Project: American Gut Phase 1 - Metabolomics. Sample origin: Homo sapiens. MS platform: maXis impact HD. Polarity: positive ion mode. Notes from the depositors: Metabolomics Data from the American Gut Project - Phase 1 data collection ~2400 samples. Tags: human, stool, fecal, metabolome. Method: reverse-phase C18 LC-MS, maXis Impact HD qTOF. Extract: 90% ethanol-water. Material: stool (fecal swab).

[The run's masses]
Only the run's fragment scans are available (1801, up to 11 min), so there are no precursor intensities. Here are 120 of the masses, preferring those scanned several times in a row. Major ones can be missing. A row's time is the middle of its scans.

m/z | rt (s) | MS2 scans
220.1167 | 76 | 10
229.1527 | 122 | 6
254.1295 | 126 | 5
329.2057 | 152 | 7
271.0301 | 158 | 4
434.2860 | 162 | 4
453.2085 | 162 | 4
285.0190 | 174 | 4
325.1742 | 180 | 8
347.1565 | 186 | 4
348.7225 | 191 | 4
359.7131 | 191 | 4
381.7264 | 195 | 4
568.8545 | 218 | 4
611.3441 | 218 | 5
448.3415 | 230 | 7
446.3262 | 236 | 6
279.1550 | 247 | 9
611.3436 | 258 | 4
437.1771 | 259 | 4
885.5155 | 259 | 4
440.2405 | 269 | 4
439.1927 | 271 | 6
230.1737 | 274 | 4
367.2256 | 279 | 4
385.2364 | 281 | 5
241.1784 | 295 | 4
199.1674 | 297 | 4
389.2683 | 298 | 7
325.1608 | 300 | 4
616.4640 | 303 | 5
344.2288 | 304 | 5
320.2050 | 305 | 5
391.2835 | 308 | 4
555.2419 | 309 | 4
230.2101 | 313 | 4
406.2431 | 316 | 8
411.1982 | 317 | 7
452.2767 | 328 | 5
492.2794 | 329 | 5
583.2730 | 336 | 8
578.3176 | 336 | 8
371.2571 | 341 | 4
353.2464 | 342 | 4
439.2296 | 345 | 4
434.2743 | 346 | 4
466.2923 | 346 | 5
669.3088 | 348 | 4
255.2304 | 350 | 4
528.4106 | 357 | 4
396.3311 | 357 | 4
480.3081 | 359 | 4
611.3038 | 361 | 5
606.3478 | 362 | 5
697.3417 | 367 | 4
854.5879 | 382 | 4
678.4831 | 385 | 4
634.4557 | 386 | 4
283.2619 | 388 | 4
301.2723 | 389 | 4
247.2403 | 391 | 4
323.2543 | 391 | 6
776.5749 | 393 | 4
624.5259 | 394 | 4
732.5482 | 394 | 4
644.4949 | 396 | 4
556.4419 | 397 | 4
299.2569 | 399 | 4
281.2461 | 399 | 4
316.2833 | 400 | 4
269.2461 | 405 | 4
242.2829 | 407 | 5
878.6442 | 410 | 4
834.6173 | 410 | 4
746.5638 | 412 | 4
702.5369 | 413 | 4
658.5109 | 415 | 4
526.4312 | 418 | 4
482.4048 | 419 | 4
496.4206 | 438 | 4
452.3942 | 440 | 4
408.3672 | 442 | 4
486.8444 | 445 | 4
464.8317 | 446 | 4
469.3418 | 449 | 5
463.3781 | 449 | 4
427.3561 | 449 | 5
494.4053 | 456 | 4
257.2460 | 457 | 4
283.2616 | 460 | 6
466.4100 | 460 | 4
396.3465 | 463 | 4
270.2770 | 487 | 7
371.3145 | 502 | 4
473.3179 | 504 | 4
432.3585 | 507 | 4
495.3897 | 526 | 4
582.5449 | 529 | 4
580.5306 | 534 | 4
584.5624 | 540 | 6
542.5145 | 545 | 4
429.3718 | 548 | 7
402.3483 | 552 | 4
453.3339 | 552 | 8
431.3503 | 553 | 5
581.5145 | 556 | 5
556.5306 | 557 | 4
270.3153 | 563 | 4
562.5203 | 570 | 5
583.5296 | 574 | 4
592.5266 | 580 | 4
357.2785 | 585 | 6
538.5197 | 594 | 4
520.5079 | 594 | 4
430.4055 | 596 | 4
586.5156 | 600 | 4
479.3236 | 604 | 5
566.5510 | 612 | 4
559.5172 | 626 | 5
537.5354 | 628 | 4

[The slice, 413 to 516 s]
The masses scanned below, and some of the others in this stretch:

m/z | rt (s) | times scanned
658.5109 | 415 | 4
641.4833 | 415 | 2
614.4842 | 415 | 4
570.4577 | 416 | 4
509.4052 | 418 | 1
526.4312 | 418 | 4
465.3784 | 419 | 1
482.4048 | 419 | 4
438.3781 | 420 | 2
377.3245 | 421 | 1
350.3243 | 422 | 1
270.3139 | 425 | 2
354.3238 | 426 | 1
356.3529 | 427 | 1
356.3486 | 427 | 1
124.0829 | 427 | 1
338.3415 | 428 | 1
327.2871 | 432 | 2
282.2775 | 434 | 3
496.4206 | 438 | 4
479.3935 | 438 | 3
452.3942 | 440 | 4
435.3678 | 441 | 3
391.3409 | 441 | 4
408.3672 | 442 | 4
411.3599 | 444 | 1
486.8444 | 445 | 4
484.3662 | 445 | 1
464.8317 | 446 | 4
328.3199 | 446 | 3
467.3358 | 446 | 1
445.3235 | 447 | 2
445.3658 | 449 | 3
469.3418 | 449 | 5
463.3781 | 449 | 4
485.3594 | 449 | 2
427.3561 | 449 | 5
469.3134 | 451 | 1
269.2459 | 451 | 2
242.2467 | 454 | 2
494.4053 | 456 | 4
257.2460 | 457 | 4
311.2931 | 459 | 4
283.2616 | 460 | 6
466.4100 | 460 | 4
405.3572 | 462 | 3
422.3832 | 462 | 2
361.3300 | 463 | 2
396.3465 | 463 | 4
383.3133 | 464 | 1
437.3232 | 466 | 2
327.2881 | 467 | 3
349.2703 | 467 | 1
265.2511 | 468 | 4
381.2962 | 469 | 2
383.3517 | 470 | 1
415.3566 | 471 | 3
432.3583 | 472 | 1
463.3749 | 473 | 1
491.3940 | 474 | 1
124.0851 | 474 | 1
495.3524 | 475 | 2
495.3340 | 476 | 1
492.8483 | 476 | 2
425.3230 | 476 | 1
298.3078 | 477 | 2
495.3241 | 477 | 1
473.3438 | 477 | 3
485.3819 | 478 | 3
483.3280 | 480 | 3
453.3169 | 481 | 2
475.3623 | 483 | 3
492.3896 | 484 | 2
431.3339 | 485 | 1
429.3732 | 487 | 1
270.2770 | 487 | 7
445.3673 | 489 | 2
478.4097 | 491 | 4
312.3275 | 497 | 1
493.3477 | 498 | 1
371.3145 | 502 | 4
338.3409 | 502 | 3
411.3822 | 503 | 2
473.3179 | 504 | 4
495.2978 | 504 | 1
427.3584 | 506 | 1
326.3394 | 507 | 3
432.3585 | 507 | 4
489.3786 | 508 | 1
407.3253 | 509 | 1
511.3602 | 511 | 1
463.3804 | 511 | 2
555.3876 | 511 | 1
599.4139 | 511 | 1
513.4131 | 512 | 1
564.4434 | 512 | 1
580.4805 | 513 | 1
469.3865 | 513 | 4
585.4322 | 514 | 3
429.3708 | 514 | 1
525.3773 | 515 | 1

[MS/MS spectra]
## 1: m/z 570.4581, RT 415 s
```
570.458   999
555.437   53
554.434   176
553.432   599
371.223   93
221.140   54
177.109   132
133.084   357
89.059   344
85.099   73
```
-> Ion C29H64NO9+, likely [M+NH4]+ of C29H60O9; structure open. (p = 0.95). Class: Organooxygen compounds.
Chance of each structure for C29H60O9 [M+NH4]+: 33% CCCCCCCCCCCCCOCCOCCOCCOCCOCCOCCOCCOCCO; 7% CC(C)CCCCCCCCCCOCCOCCOCCOCCOCCOCCOCCOCCO; 60% not listed
Assigned peaks: m/z 85.099 C6H13+; m/z 89.059 C4H9O2+; m/z 133.084 C6H13O3+; m/z 177.109 C8H17O4+; m/z 371.223 C16H35O9+; m/z 553.432 C29H61O9+; m/z 570.458 C29H64NO9+ (precursor)

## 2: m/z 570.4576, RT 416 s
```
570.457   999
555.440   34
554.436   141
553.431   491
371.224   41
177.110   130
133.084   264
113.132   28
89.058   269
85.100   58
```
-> Ion C29H64NO9+, likely [M+NH4]+ of C29H60O9; structure open. (p = 0.96). Class: Organooxygen compounds.
Chance of each structure for C29H60O9 [M+NH4]+: 33% CCCCCCCCCCCCCOCCOCCOCCOCCOCCOCCOCCOCCO; 7% CC(C)CCCCCCCCCCOCCOCCOCCOCCOCCOCCOCCOCCO; 60% not listed
Assigned peaks: m/z 85.100 C6H13+; m/z 89.058 C4H9O2+; m/z 113.132 C8H17+; m/z 133.084 C6H13O3+; m/z 177.110 C8H17O4+; m/z 371.224 C16H35O9+; m/z 553.431 C29H61O9+; m/z 570.457 C29H64NO9+ (precursor)

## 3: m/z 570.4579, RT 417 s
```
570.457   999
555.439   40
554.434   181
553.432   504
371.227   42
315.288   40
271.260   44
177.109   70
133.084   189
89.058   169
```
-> Ion C29H64NO9+, likely [M+NH4]+ of C29H60O9; structure open. (p = 0.97). Class: Organooxygen compounds.
Chance of each structure for C29H60O9 [M+NH4]+: 33% CCCCCCCCCCCCCOCCOCCOCCOCCOCCOCCOCCOCCO; 7% CC(C)CCCCCCCCCCOCCOCCOCCOCCOCCOCCOCCOCCO; 60% not listed
Assigned peaks: m/z 89.058 C4H9O2+; m/z 133.084 C6H13O3+; m/z 177.109 C8H17O4+; m/z 271.260 C17H35O2+; m/z 371.227 C16H35O9+; m/z 553.432 C29H61O9+; m/z 570.457 C29H64NO9+ (precursor)

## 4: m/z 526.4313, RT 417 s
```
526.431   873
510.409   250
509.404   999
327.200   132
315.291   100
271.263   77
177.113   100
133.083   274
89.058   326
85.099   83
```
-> Ion C27H60NO8+, likely [M+NH4]+ of C27H56O8; structure open. (p = 0.91). Class: Organooxygen compounds.
Chance of each structure for C27H56O8 [M+NH4]+: 23% CCCCCCCCCCCCCOCCOCCOCCOCCOCCOCCOCCO; 16% CC(C)CCCCCCCCCCOCCOCCOCCOCCOCCOCCOCCO; 61% not listed
Assigned peaks: m/z 85.099 C6H13+; m/z 271.263 C17H35O2+; m/z 327.200 C14H31O8+; m/z 509.404 C27H57O8+; m/z 526.431 C27H60NO8+ (precursor)

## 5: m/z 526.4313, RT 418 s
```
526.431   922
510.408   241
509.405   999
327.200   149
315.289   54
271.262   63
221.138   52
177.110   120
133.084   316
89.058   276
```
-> Ion C27H60NO8+, likely [M+NH4]+ of C27H56O8; structure open. (p = 0.92). Class: Organooxygen compounds.
Chance of each structure for C27H56O8 [M+NH4]+: 23% CCCCCCCCCCCCCOCCOCCOCCOCCOCCOCCOCCO; 16% CC(C)CCCCCCCCCCOCCOCCOCCOCCOCCOCCOCCO; 61% not listed
Assigned peaks: m/z 271.262 C17H35O2+; m/z 327.200 C14H31O8+; m/z 509.405 C27H57O8+; m/z 526.431 C27H60NO8+ (precursor)

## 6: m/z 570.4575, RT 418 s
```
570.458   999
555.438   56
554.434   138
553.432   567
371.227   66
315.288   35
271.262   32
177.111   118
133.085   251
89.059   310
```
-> Ion C29H64NO9+, likely [M+NH4]+ of C29H60O9; structure open. (p = 0.96). Class: Organooxygen compounds.
Chance of each structure for C29H60O9 [M+NH4]+: 33% CCCCCCCCCCCCCOCCOCCOCCOCCOCCOCCOCCOCCO; 7% CC(C)CCCCCCCCCCOCCOCCOCCOCCOCCOCCOCCOCCO; 60% not listed
Assigned peaks: m/z 89.059 C4H9O2+; m/z 133.085 C6H13O3+; m/z 177.111 C8H17O4+; m/z 271.262 C17H35O2+; m/z 371.227 C16H35O9+; m/z 553.432 C29H61O9+; m/z 570.458 C29H64NO9+ (precursor)

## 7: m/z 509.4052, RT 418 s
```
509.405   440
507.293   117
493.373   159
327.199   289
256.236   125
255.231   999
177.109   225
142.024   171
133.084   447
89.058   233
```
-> Elutes with scan 4, and together they fit one molecule, C27H56O8, as [M+NH4]+ there and [M+H]+ here. That would make the ion C27H57O8+.
Chance of each structure for C27H56O8 [M+H]+: 20% CCCCCCCCCCCCCOCCOCCOCCOCCOCCOCCOCCO; 5% CC(C)CCCCCCCCCCOCCOCCOCCOCCOCCOCCOCCO; 75% not listed
Assigned peaks: m/z 177.109 C8H17O4+; m/z 255.231 C16H31O2+; m/z 327.199 C14H31O8+; m/z 493.373 C26H53O8+; m/z 509.405 C27H57O8+ (precursor)

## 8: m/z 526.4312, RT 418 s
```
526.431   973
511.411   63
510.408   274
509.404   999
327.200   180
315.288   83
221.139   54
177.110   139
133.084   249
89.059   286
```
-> Ion C27H60NO8+, likely [M+NH4]+ of C27H56O8; structure open. (p = 0.92).
Chance of each structure for C27H56O8 [M+NH4]+: 23% CCCCCCCCCCCCCOCCOCCOCCOCCOCCOCCOCCO; 16% CC(C)CCCCCCCCCCOCCOCCOCCOCCOCCOCCOCCO; 61% not listed
Assigned peaks: m/z 327.200 C14H31O8+; m/z 509.404 C27H57O8+; m/z 526.431 C27H60NO8+ (precursor)

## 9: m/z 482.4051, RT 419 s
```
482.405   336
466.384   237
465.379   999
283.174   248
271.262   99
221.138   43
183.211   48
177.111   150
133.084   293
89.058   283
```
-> Ion C25H56NO7+, likely [M+NH4]+ of C25H52O7; structure open. (p = 0.90). Class: Organooxygen compounds.
Chance of each structure for C25H52O7 [M+NH4]+: 33% CCCCCCCCCCCCCOCCOCCOCCOCCOCCOCCO; 15% CC(C)CCCCCCCCCCOCCOCCOCCOCCOCCOCCO; 52% not listed
Assigned peaks: m/z 183.211 C13H27+; m/z 283.174 C12H27O7+; m/z 465.379 C25H53O7+; m/z 482.405 C25H56NO7+ (precursor)

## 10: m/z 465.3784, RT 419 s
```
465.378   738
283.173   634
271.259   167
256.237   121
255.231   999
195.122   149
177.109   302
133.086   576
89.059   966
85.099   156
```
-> Appears at about the same time as scan 9, and the two masses fit one molecule, C25H52O7, as [M+NH4]+ there and [M+H]+ here. The ion is then C25H53O7+.
Chance of each structure for C25H52O7 [M+H]+: 26% CCCCCCCCCCCCCOCCOCCOCCOCCOCCOCCO; 4% CC(C)CCCCCCCCCCOCCOCCOCCOCCOCCOCCO; 70% not listed
Assigned peaks: m/z 85.099 C6H13+; m/z 177.109 C8H17O4+; m/z 195.122 C8H19O5+; m/z 255.231 C16H31O2+; m/z 271.259 C17H35O2+; m/z 283.173 C12H27O7+; m/z 465.378 C25H53O7+ (precursor)

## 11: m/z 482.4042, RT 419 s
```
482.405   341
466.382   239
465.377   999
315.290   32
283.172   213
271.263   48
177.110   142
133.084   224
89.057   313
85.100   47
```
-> Ion C25H56NO7+, likely [M+NH4]+ of C25H52O7; structure open. (p = 0.90). Class: Organooxygen compounds.
Chance of each structure for C25H52O7 [M+NH4]+: 33% CCCCCCCCCCCCCOCCOCCOCCOCCOCCOCCO; 15% CC(C)CCCCCCCCCCOCCOCCOCCOCCOCCOCCO; 52% not listed
Assigned peaks: m/z 85.100 C6H13+; m/z 283.172 C12H27O7+; m/z 465.377 C25H53O7+; m/z 482.405 C25H56NO7+ (precursor)

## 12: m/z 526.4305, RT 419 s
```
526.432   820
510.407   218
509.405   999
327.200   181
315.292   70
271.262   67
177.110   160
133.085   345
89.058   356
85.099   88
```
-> Ion C27H60NO8+, likely [M+NH4]+ of C27H56O8; structure open. (p = 0.91). Class: Organooxygen compounds.
Chance of each structure for C27H56O8 [M+NH4]+: 23% CCCCCCCCCCCCCOCCOCCOCCOCCOCCOCCOCCO; 16% CC(C)CCCCCCCCCCOCCOCCOCCOCCOCCOCCOCCO; 61% not listed
Assigned peaks: m/z 85.099 C6H13+; m/z 271.262 C17H35O2+; m/z 327.200 C14H31O8+; m/z 509.405 C27H57O8+; m/z 526.432 C27H60NO8+ (precursor)

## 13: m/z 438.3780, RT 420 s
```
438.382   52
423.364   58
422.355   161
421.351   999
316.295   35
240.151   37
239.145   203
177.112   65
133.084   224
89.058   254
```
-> Ion formula C23H52NO6+; adduct and structure open. Another ion of the same compound would help confirm this. (p = 0.92).
Assigned peaks: m/z 239.145 C10H23O6+; m/z 421.351 C23H49O6+

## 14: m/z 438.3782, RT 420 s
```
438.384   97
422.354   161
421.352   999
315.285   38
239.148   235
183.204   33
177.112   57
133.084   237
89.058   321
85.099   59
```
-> Ion C23H52NO6+, likely [M+NH4]+ of C23H48O6; structure open. (p = 0.97). Class: Organooxygen compounds.
Chance of each structure for C23H48O6 [M+NH4]+: 37% 2-[2-[2-[2-(2-tridecoxyethoxy)ethoxy]ethoxy]ethoxy]ethanol, CCCCCCCCCCCCCOCCOCCOCCOCCOCCO; 3% CCCCCCCCCCC(C)COCCOCCOCCOCCOCCO (in silico); 60% not listed
Assigned peaks: m/z 85.099 C6H13+; m/z 239.148 C10H23O6+; m/z 421.352 C23H49O6+

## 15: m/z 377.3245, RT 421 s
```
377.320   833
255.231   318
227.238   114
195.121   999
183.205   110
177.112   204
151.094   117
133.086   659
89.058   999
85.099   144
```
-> Ion C21H45O5+, likely [M+H]+ of C21H44O5; structure open. (p = 0.97). Class: Organooxygen compounds.
Chance of each structure for C21H44O5 [M+H]+: 48% 2-[2-[2-(2-tridecoxyethoxy)ethoxy]ethoxy]ethanol, CCCCCCCCCCCCCOCCOCCOCCOCCO; 52% not listed
Assigned peaks: m/z 85.099 C6H13+; m/z 151.094 C6H15O4+; m/z 195.121 C8H19O5+; m/z 377.320 C21H45O5+ (precursor)

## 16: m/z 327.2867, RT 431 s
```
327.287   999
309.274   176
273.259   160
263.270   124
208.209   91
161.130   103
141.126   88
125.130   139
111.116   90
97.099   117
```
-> Ion formula C20H39O3+; adduct and structure open. (p = 0.93).
Assigned peaks: m/z 97.099 C7H13+; m/z 111.116 C8H15+; m/z 125.130 C9H17+; m/z 141.126 C9H17O+; m/z 161.130 C12H17+; m/z 263.270 C19H35+; m/z 309.274 C20H37O2+; m/z 327.287 C20H39O3+ (precursor)

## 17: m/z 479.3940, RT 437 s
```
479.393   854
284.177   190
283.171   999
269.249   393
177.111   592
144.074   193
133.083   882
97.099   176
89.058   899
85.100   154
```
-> Ion C26H55O7+, likely [M+H]+ of C26H54O7; structure open. (p = 0.93). Class: Organooxygen compounds.
Chance of each structure for C26H54O7 [M+H]+: 47% 3,6,9,12,15,18-Hexaoxadotriacontan-1-ol, CCCCCCCCCCCCCCOCCOCCOCCOCCOCCOCCO; 53% not listed
Assigned peaks: m/z 85.100 C6H13+; m/z 97.099 C7H13+; m/z 283.171 C12H27O7+; m/z 479.393 C26H55O7+ (precursor)

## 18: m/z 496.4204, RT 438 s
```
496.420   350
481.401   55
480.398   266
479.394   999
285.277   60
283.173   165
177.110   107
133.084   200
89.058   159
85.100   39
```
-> Appears at about the same time as scan 17, and the two masses fit one molecule, C26H54O7, as [M+H]+ there and [M+NH4]+ here. Tentatively 3,6,9,12,15,18-Hexaoxadotriacontan-1-ol, CCCCCCCCCCCCCCOCCOCCOCCOCCOCCOCCO or a related isomer (C26H54O7, [M+NH4]+). (p = 0.67). Class: Organooxygen compounds.
Assigned peaks: m/z 283.173 C12H27O7+; m/z 479.394 C26H55O7+; m/z 496.420 C26H58NO7+ (precursor)

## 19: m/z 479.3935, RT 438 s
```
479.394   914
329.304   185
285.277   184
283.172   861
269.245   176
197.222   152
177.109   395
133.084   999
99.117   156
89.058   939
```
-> Appears at about the same time as scan 18, and together they fit one molecule, C26H54O7, as [M+NH4]+ there and [M+H]+ here. That would make the ion C26H55O7+.
Chance of each structure for C26H54O7 [M+H]+: 47% 3,6,9,12,15,18-Hexaoxadotriacontan-1-ol, CCCCCCCCCCCCCCOCCOCCOCCOCCOCCOCCO; 53% not listed
Assigned peaks: m/z 99.117 C7H15+; m/z 197.222 C14H29+; m/z 283.172 C12H27O7+; m/z 285.277 C18H37O2+; m/z 329.304 C20H41O3+; m/z 479.394 C26H55O7+ (precursor)

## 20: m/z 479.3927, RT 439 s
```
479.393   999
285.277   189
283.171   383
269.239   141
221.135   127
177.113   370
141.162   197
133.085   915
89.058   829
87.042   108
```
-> Appears at about the same time as scan 18, and the two masses fit one molecule, C26H54O7, as [M+NH4]+ there and [M+H]+ here. The ion is then C26H55O7+.
Chance of each structure for C26H54O7 [M+H]+: 47% 3,6,9,12,15,18-Hexaoxadotriacontan-1-ol, CCCCCCCCCCCCCCOCCOCCOCCOCCOCCOCCO; 53% not listed
Assigned peaks: m/z 87.042 C4H7O2+; m/z 141.162 C10H21+; m/z 221.135 C10H21O5+; m/z 283.171 C12H27O7+; m/z 285.277 C18H37O2+; m/z 479.393 C26H55O7+ (precursor)

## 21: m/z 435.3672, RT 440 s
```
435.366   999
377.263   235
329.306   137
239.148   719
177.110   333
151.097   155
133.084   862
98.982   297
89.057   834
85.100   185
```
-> Ion formula C24H51O6+; adduct and structure open. (p = 1.00). Class: Organooxygen compounds.
Assigned peaks: m/z 85.100 C6H13+; m/z 151.097 C6H15O4+; m/z 239.148 C10H23O6+; m/z 329.306 C20H41O3+; m/z 435.366 C24H51O6+ (precursor)

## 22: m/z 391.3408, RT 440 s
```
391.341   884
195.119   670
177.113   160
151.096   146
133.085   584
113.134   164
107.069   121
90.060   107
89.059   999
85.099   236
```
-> Ion C22H47O5+, likely [M+H]+ of C22H46O5; structure open. (p = 0.96). Class: Organooxygen compounds.
Chance of each structure for C22H46O5 [M+H]+: 48% 2-[2-[2-(2-tetradecoxyethoxy)ethoxy]ethoxy]ethanol, CCCCCCCCCCCCCCOCCOCCOCCOCCO; 52% not listed
Assigned peaks: m/z 85.099 C6H13+; m/z 107.069 C4H11O3+; m/z 151.096 C6H15O4+; m/z 195.119 C8H19O5+; m/z 391.341 C22H47O5+ (precursor)

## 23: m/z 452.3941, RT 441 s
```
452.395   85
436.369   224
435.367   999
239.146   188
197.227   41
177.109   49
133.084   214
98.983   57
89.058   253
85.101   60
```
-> Tentatively CCCCCCCCCCCCCCOCCOCCOCCOCCOCCO or a related isomer (C24H50O6, [M+NH4]+). (p = 0.65).
Assigned peaks: m/z 85.101 C6H13+; m/z 239.146 C10H23O6+; m/z 435.367 C24H51O6+; m/z 452.395 C24H54NO6+ (precursor)

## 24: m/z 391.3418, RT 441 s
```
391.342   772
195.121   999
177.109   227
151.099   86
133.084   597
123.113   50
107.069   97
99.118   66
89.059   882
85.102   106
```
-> Ion formula C22H47O5+; adduct and structure open. (p = 1.00). Class: Organooxygen compounds.
Assigned peaks: m/z 85.102 C6H13+; m/z 107.069 C4H11O3+; m/z 195.121 C8H19O5+

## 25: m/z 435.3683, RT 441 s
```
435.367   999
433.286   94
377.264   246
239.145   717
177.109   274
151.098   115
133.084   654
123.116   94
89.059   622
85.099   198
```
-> Elutes with scan 23, and together they fit one molecule, C24H50O6, as [M+NH4]+ there and [M+H]+ here. That would make the ion C24H51O6+.
Chance of each structure for C24H50O6 [M+H]+: 47% CCCCCCCCCCCCCCOCCOCCOCCOCCOCCO; 53% not listed
Assigned peaks: m/z 85.099 C6H13+; m/z 123.116 C9H15+; m/z 177.109 C8H17O4+; m/z 239.145 C10H23O6+; m/z 435.367 C24H51O6+ (precursor)

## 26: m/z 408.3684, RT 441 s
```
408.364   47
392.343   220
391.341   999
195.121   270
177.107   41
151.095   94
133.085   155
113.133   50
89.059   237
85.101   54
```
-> Elutes with scan 22, and the two masses fit one molecule, C22H46O5, as [M+H]+ there and [M+NH4]+ here. Tentatively 2-[2-[2-(2-tetradecoxyethoxy)ethoxy]ethoxy]ethanol, CCCCCCCCCCCCCCOCCOCCOCCOCCO or a related isomer (C22H46O5, [M+NH4]+). (p = 0.61). Class: Organooxygen compounds.
Assigned peaks: m/z 85.101 C6H13+; m/z 151.095 C6H15O4+; m/z 195.121 C8H19O5+; m/z 391.341 C22H47O5+; m/z 408.364 C22H50NO5+ (precursor)

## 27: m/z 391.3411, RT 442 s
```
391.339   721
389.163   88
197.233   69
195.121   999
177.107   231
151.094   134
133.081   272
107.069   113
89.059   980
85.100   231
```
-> Elutes with scan 26, and together they fit one molecule, C22H46O5, as [M+NH4]+ there and [M+H]+ here. So this ion is probably C22H47O5+.
Chance of each structure for C22H46O5 [M+H]+: 48% 2-[2-[2-(2-tetradecoxyethoxy)ethoxy]ethoxy]ethanol, CCCCCCCCCCCCCCOCCOCCOCCOCCO; 52% not listed
Assigned peaks: m/z 85.100 C6H13+; m/z 107.069 C4H11O3+; m/z 151.094 C6H15O4+; m/z 195.121 C8H19O5+; m/z 391.339 C22H47O5+ (precursor)

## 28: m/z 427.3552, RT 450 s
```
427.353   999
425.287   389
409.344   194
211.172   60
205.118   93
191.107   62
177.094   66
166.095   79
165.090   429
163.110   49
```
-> Ion formula C29H47O2+; adduct and structure open. (p = 0.96).
Chance of each structure for C29H46O2 [M+H]+: 21% Cc1c(C)c2c(c(C)c1O)CCC(C)(CCCC(C)CC=CC(C)C=CCC(C)C)O2; 18% CC(C)=CCCC(C)=CCCC(C)CCCC1(C)CCc2c(C)c(O)c(C)c(C)c2O1; 4% C=CC(C(C)CCC=C(C)CCCC(C)C)C1(C)CCc2c(C)c(O)c(C)c(C)c2O1; 57% not listed
Assigned peaks: m/z 163.110 C11H15O+; m/z 165.090 C10H13O2+; m/z 205.118 C13H17O2+; m/z 409.344 C29H45O+; m/z 427.353 C29H47O2+ (precursor)

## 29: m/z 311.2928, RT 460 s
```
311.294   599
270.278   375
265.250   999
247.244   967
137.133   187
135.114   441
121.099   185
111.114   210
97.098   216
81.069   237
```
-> Ion C20H39O2+, likely [M+H]+ of C20H38O2; structure open. (p = 0.94). Class: Fatty Acyls.
Assigned peaks: m/z 81.069 C6H9+; m/z 121.099 C9H13+; m/z 135.114 C10H15+; m/z 137.133 C10H17+; m/z 265.250 C18H33O+; m/z 311.294 C20H39O2+ (precursor)

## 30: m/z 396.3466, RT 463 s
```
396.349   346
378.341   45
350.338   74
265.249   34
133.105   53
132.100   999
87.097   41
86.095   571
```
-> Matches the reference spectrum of FA 18:1 amide of leucine: C24H45NO3, ion [M+H]+.
Assigned peaks: m/z 86.095 C5H12N+; m/z 132.100 C6H14NO2+; m/z 265.249 C18H33O+; m/z 350.338 C23H44NO+

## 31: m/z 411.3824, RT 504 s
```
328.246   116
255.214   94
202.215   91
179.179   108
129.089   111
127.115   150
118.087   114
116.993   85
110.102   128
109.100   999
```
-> Tentative composition C26H51O3+. (p = 0.57).
Assigned peaks: m/z 109.100 C8H13+; m/z 129.089 C7H13O2+; m/z 179.179 C13H23+

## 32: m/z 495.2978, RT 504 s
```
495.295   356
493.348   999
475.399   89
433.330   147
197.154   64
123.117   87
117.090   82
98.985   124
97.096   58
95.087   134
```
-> Ion formula C29H45NaO3P+; adduct and structure open. Another ion of the same compound would help confirm this.

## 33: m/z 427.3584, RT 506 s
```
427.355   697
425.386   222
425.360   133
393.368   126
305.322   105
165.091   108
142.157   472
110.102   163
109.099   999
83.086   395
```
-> Tentative composition C29H47O2+. This scan alone may not settle the call. (p = 0.82).
Chance of each structure for C29H46O2 [M+H]+: 11% CCC(C)=C(C)CCC(C)C1CCC2C3C(=O)C=C4CC(O)CCC4(C)C3CCC12C; 9% CC(C)=CCCC(C)C1CCC2C3CC=C4C(C)(C)C(O)CCC4(C)C3CC(=O)C12C; 4% C=CC(CCC(C)C1CCC2C3CC(=O)C4CC(=O)CCC4(C)C3CCC12C)C(C)C; 3% C=C(C)C(CC)CCC(C)C1CCC2C3C(O)C=C4CCCC(=O)C4(C)C3CCC12C; 73% not listed
Assigned peaks: m/z 83.086 C6H11+; m/z 109.099 C8H13+; m/z 165.091 C10H13O2+; m/z 427.355 C29H47O2+ (precursor)

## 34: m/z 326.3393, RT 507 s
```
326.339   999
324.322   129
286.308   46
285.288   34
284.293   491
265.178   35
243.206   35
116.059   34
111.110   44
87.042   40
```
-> Tentative composition C21H44NO+. (p = 0.75).
Chance of each structure for C21H43NO [M+H]+: 13% N-propan-2-yloctadecanamide, CCCCCCCCCCCCCCCCCC(=O)NC(C)C; 3% 16-methyl-N-propan-2-ylheptadecanamide, CC(C)CCCCCCCCCCCCCCC(=O)NC(C)C; 84% not listed
Assigned peaks: m/z 284.293 C18H38NO+; m/z 286.308 C18H40NO+; m/z 326.339 C21H44NO+ (precursor)

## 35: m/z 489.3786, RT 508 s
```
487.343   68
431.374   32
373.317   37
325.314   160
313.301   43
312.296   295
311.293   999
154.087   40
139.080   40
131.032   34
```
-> Ion C27H53O7+, likely [M+H]+ of C27H52O7; structure open. (p = 0.89).
Chance of each structure for C27H52O7 [M+H]+: 22% CCCCCCCCCCCCCCCCCC(=O)OCCOCCOCCOCCC(=O)O; 4% CCCCCCCCCCCCCCCCCC(=O)OCCOCCOCCOCC(=O)OC; 74% not listed
Assigned peaks: m/z 311.293 C20H39O2+

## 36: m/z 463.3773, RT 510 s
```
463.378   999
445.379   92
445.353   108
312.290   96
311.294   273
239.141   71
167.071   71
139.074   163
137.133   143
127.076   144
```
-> Tentative composition C29H51O4+. This scan alone may not settle the call.

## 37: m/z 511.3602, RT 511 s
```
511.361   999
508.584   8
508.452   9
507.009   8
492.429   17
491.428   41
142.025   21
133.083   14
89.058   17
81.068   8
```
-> Appears at about the same time as scan 35, and the two masses fit one molecule, C27H52O7, as [M+H]+ there and [M+Na]+ here. That would make the ion C27H52NaO7+.

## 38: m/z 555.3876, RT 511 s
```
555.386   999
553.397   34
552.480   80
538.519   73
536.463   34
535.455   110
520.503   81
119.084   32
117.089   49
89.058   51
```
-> Fragments with one fitting formula: 89.058 C4H9O2+. Commonly read as 89.058 (polyethylene glycol unit), though other structures fit. No confident formula. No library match.

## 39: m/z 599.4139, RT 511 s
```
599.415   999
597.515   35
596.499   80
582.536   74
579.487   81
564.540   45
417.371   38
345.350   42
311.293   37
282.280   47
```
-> Tentative composition C33H59O9+. This scan alone may not settle the call.

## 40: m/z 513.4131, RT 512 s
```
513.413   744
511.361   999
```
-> Tentative composition C28H58NaO6+. Another ion of the same compound would help confirm this.

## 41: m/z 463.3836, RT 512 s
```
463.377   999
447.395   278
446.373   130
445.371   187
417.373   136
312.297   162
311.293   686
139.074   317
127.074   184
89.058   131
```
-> Losses from the precursor: H2O to 445.371. Tentative formulas, best first: C28H51N2O3+, score 0.77. Top candidate: [M+H]+ of C28H50N2O3. If C28H51N2O3+: peaks explained: 445.371 C28H49N2O2+, 311.293 C20H39O2+, 139.074 C8H11O2+, 127.074 C7H11O2+. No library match.

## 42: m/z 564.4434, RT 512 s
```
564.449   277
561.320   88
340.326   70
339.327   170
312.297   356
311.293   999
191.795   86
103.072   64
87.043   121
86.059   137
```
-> Ion C30H62NO8+, likely [M+NH4]+ of C30H58O8; structure open. This scan alone may not settle the call. (p = 0.87).
Chance of each structure for C30H58O8 [M+NH4]+: 11% CCCCCCCCCCCCCCCCCC(=O)OCCOCCOCCOCCOCC(=O)OCC (in silico); 6% CCCCCCCCCCCCCCCCCC(=O)OCCOCCOCCOCCOCCC(=O)OC; 83% not listed
Assigned peaks: m/z 87.043 C4H7O2+; m/z 311.293 C20H39O2+

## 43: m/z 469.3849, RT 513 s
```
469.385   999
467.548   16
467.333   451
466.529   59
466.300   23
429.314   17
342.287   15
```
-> Tentative composition C26H54NaO5+. Another ion of the same compound would help confirm this.

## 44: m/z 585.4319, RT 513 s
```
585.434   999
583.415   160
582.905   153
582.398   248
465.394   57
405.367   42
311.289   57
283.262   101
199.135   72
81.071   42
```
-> Tentative composition C31H62NaO8+. This scan alone may not settle the call.

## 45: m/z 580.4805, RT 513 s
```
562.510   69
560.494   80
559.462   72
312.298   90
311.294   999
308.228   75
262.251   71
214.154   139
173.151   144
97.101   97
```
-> Tentatively CCCCCCCCCCCCCCCCCC(=O)OCCOCCOCCOCCOCCOCCOC or a related isomer (C31H62O8, [M+NH4]+). (p = 0.64). Class: Fatty Acyls. This scan alone may not settle the call.
Assigned peaks: m/z 97.101 C7H13+; m/z 173.151 C10H21O2+; m/z 262.251 C18H32N+; m/z 311.294 C20H39O2+

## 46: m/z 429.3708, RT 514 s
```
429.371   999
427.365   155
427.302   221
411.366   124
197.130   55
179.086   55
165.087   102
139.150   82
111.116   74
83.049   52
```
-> Ion formula C29H49O2+; adduct and structure open. This scan alone may not settle the call.

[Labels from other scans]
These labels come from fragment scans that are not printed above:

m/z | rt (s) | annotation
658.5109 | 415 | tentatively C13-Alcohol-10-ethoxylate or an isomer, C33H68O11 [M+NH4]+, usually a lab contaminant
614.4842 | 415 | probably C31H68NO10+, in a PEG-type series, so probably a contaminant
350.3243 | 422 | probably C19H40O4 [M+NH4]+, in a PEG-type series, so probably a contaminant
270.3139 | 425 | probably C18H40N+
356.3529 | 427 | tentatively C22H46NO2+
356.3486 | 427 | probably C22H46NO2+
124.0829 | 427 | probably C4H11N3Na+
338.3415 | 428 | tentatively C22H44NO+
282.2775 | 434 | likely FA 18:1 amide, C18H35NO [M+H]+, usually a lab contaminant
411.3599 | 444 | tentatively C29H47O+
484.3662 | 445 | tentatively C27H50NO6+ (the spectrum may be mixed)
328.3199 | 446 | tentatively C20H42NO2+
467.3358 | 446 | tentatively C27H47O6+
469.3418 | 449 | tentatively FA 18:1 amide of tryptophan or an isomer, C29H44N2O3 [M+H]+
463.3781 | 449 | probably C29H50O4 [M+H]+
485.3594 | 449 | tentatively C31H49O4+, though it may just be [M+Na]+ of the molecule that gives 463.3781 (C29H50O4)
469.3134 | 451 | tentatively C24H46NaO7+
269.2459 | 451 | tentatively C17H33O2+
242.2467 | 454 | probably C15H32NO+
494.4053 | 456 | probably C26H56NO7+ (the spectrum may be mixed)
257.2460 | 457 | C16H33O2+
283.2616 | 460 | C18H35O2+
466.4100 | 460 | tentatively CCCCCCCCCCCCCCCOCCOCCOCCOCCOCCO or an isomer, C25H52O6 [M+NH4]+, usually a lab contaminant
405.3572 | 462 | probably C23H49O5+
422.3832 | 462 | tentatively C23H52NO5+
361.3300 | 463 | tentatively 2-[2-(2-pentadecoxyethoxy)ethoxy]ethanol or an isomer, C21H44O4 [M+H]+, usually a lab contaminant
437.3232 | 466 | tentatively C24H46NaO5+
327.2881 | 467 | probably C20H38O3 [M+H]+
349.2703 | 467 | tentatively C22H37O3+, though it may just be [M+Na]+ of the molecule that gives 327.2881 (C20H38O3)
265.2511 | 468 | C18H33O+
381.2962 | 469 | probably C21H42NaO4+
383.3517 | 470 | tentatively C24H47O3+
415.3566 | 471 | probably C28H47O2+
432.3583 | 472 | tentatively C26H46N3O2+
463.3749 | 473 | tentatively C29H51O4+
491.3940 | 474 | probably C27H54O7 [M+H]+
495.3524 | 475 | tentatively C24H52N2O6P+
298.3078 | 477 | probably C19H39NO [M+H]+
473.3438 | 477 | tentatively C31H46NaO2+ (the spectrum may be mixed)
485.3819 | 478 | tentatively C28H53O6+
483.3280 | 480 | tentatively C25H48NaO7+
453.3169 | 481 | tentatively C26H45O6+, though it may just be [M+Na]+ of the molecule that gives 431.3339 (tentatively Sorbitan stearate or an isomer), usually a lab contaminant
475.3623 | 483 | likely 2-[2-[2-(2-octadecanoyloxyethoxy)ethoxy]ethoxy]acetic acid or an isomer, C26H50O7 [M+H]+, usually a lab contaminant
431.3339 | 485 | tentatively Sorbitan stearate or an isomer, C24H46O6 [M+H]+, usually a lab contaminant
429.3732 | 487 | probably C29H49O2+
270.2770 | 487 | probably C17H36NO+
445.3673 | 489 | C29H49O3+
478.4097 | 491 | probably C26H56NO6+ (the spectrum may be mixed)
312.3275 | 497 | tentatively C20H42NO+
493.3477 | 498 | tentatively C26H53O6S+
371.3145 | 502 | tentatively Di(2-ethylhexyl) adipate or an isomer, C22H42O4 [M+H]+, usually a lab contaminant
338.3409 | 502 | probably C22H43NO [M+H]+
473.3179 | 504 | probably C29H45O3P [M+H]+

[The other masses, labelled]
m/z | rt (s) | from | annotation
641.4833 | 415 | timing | probably [M+H]+ of the molecule that gives 658.5109 (tentatively C13-Alcohol-10-ethoxylate or an isomer), usually a lab contaminant
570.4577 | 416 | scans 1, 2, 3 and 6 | probably C29H60O9 [M+NH4]+, in a PEG-type series, so probably a contaminant
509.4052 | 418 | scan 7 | probably C27H56O8 [M+H]+, in a PEG-type series, so probably a contaminant
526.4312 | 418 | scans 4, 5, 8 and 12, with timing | probably [M+NH4]+ of the molecule that gives 509.4052 (C27H56O8), in a PEG-type series, so probably a contaminant
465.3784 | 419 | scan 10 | probably C25H52O7 [M+H]+, in a PEG-type series, so probably a contaminant
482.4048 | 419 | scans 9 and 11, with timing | probably [M+NH4]+ of the molecule that gives 465.3784 (C25H52O7), in a PEG-type series, so probably a contaminant
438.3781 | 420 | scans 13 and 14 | probably C23H48O6 [M+NH4]+, in a PEG-type series, so probably a contaminant
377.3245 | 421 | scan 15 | probably C21H44O5 [M+H]+
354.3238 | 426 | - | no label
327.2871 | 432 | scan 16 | C20H39O3+
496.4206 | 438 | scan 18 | tentatively 3,6,9,12,15,18-Hexaoxadotriacontan-1-ol or an isomer, C26H54O7 [M+NH4]+, usually a lab contaminant
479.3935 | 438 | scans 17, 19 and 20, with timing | probably [M+H]+ of the molecule that gives 496.4206 (tentatively 3,6,9,12,15,18-Hexaoxadotriacontan-1-ol or an isomer), usually a lab contaminant
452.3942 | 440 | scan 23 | tentatively CCCCCCCCCCCCCCOCCOCCOCCOCCOCCO or an isomer, C24H50O6 [M+NH4]+, usually a lab contaminant
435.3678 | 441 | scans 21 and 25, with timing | probably [M+H]+ of the molecule that gives 452.3942 (tentatively CCCCCCCCCCCCCCOCCOCCOCCOCCOCCO or an isomer), usually a lab contaminant
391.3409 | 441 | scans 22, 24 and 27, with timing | probably [M+H]+ of the molecule that gives 408.3672 (C22H46O5), usually a lab contaminant
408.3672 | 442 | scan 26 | tentatively 2-[2-[2-(2-tetradecoxyethoxy)ethoxy]ethoxy]ethanol or an isomer, C22H46O5 [M+NH4]+, usually a lab contaminant
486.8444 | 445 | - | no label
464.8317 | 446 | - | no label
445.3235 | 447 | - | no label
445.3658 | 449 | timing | probably [M+H-H2O]+ of the molecule that gives 463.3781 (C29H50O4)
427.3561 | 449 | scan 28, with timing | probably [M+H-2H2O]+ of the molecule that gives 463.3781 (C29H50O4)
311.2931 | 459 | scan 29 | probably C20H38O2 [M+H]+
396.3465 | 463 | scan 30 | putatively FA 18:1 amide of leucine, C24H45NO3 [M+H]+
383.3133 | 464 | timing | probably [M+Na]+ of the molecule that gives 361.3300 (tentatively 2-[2-(2-pentadecoxyethoxy)ethoxy]ethanol or an isomer), usually a lab contaminant
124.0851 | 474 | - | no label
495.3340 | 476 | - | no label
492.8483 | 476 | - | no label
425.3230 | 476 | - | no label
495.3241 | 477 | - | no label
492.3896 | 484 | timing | probably [M+NH4]+ of the molecule that gives 475.3623 (C26H50O7), usually a lab contaminant
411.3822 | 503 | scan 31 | tentatively C26H51O3+
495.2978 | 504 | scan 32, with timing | probably [M+Na]+ of the molecule that gives 473.3179 (C29H45O3P)
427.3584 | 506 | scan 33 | tentatively C29H47O2+
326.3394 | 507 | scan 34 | tentatively C21H44NO+
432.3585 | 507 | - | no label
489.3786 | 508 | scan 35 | probably C27H52O7 [M+H]+
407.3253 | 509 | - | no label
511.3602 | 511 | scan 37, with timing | probably [M+Na]+ of the molecule that gives 489.3786 (C27H52O7)
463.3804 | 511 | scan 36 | tentatively C29H51O4+
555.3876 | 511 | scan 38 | no label
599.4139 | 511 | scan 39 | tentatively C33H59O9+
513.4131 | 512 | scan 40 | tentatively C28H58NaO6+
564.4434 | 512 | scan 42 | probably C30H58O8 [M+NH4]+
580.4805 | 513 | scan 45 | tentatively CCCCCCCCCCCCCCCCCC(=O)OCCOCCOCCOCCOCCOCCOC or an isomer, C31H62O8 [M+NH4]+, usually a lab contaminant
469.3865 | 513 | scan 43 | tentatively C26H54NaO5+
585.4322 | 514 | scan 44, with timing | probably [M+Na]+ of the molecule that gives 580.4805 (tentatively CCCCCCCCCCCCCCCCCC(=O)OCCOCCOCCOCCOCCOCCOC or an isomer), usually a lab contaminant
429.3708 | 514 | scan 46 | probably C29H49O2+
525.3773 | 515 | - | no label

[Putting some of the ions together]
- At 415 s, 2 masses probably come from one molecule, tentatively C13-Alcohol-10-ethoxylate or an isomer (C33H68O11), usually a lab contaminant: 658.5109 [M+NH4]+ and 641.4833 [M+H]+.
- At 418 s, 2 masses probably come from one molecule, C27H56O8, in a PEG-type series, so probably a contaminant: 509.4052 [M+H]+ and 526.4312 [M+NH4]+.
- At 419 s, 2 masses probably come from one molecule, C25H52O7, in a PEG-type series, so probably a contaminant: 465.3784 [M+H]+ and 482.4048 [M+NH4]+.
- At 438 s, 2 masses probably come from one molecule, tentatively 3,6,9,12,15,18-Hexaoxadotriacontan-1-ol or an isomer (C26H54O7), usually a lab contaminant: 496.4206 [M+NH4]+ and 479.3935 [M+H]+.
- At 440 s, 2 masses probably come from one molecule, tentatively CCCCCCCCCCCCCCOCCOCCOCCOCCOCCO or an isomer (C24H50O6), usually a lab contaminant: 452.3942 [M+NH4]+ and 435.3678 [M+H]+.
- At 442 s, 2 masses probably come from one molecule, tentatively 2-[2-[2-(2-tetradecoxyethoxy)ethoxy]ethoxy]ethanol or an isomer (C22H46O5), usually a lab contaminant: 408.3672 [M+NH4]+ and 391.3409 [M+H]+.
- At 449 s, 3 masses probably come from one molecule, C29H50O4: 463.3781 [M+H]+, 445.3658 [M+H-H2O]+ and 427.3561 [M+H-2H2O]+.
- At 463 s, 2 masses probably come from one molecule, tentatively 2-[2-(2-pentadecoxyethoxy)ethoxy]ethanol or an isomer (C21H44O4), usually a lab contaminant: 361.3300 [M+H]+ and 383.3133 [M+Na]+.
- At 483 s, 2 masses probably come from one molecule, likely 2-[2-[2-(2-octadecanoyloxyethoxy)ethoxy]ethoxy]acetic acid or an isomer (C26H50O7), usually a lab contaminant: 475.3623 [M+H]+ and 492.3896 [M+NH4]+.
- At 504 s, 2 masses probably come from one molecule, C29H45O3P: 473.3179 [M+H]+ and 495.2978 [M+Na]+.
- At 508 s, 2 masses probably come from one molecule, C27H52O7: 489.3786 [M+H]+ and 511.3602 [M+Na]+.
- At 513 s, 2 masses probably come from one molecule, tentatively CCCCCCCCCCCCCCCCCC(=O)OCCOCCOCCOCCOCCOCCOC or an isomer (C31H62O8), usually a lab contaminant: 580.4805 [M+NH4]+ and 585.4322 [M+Na]+.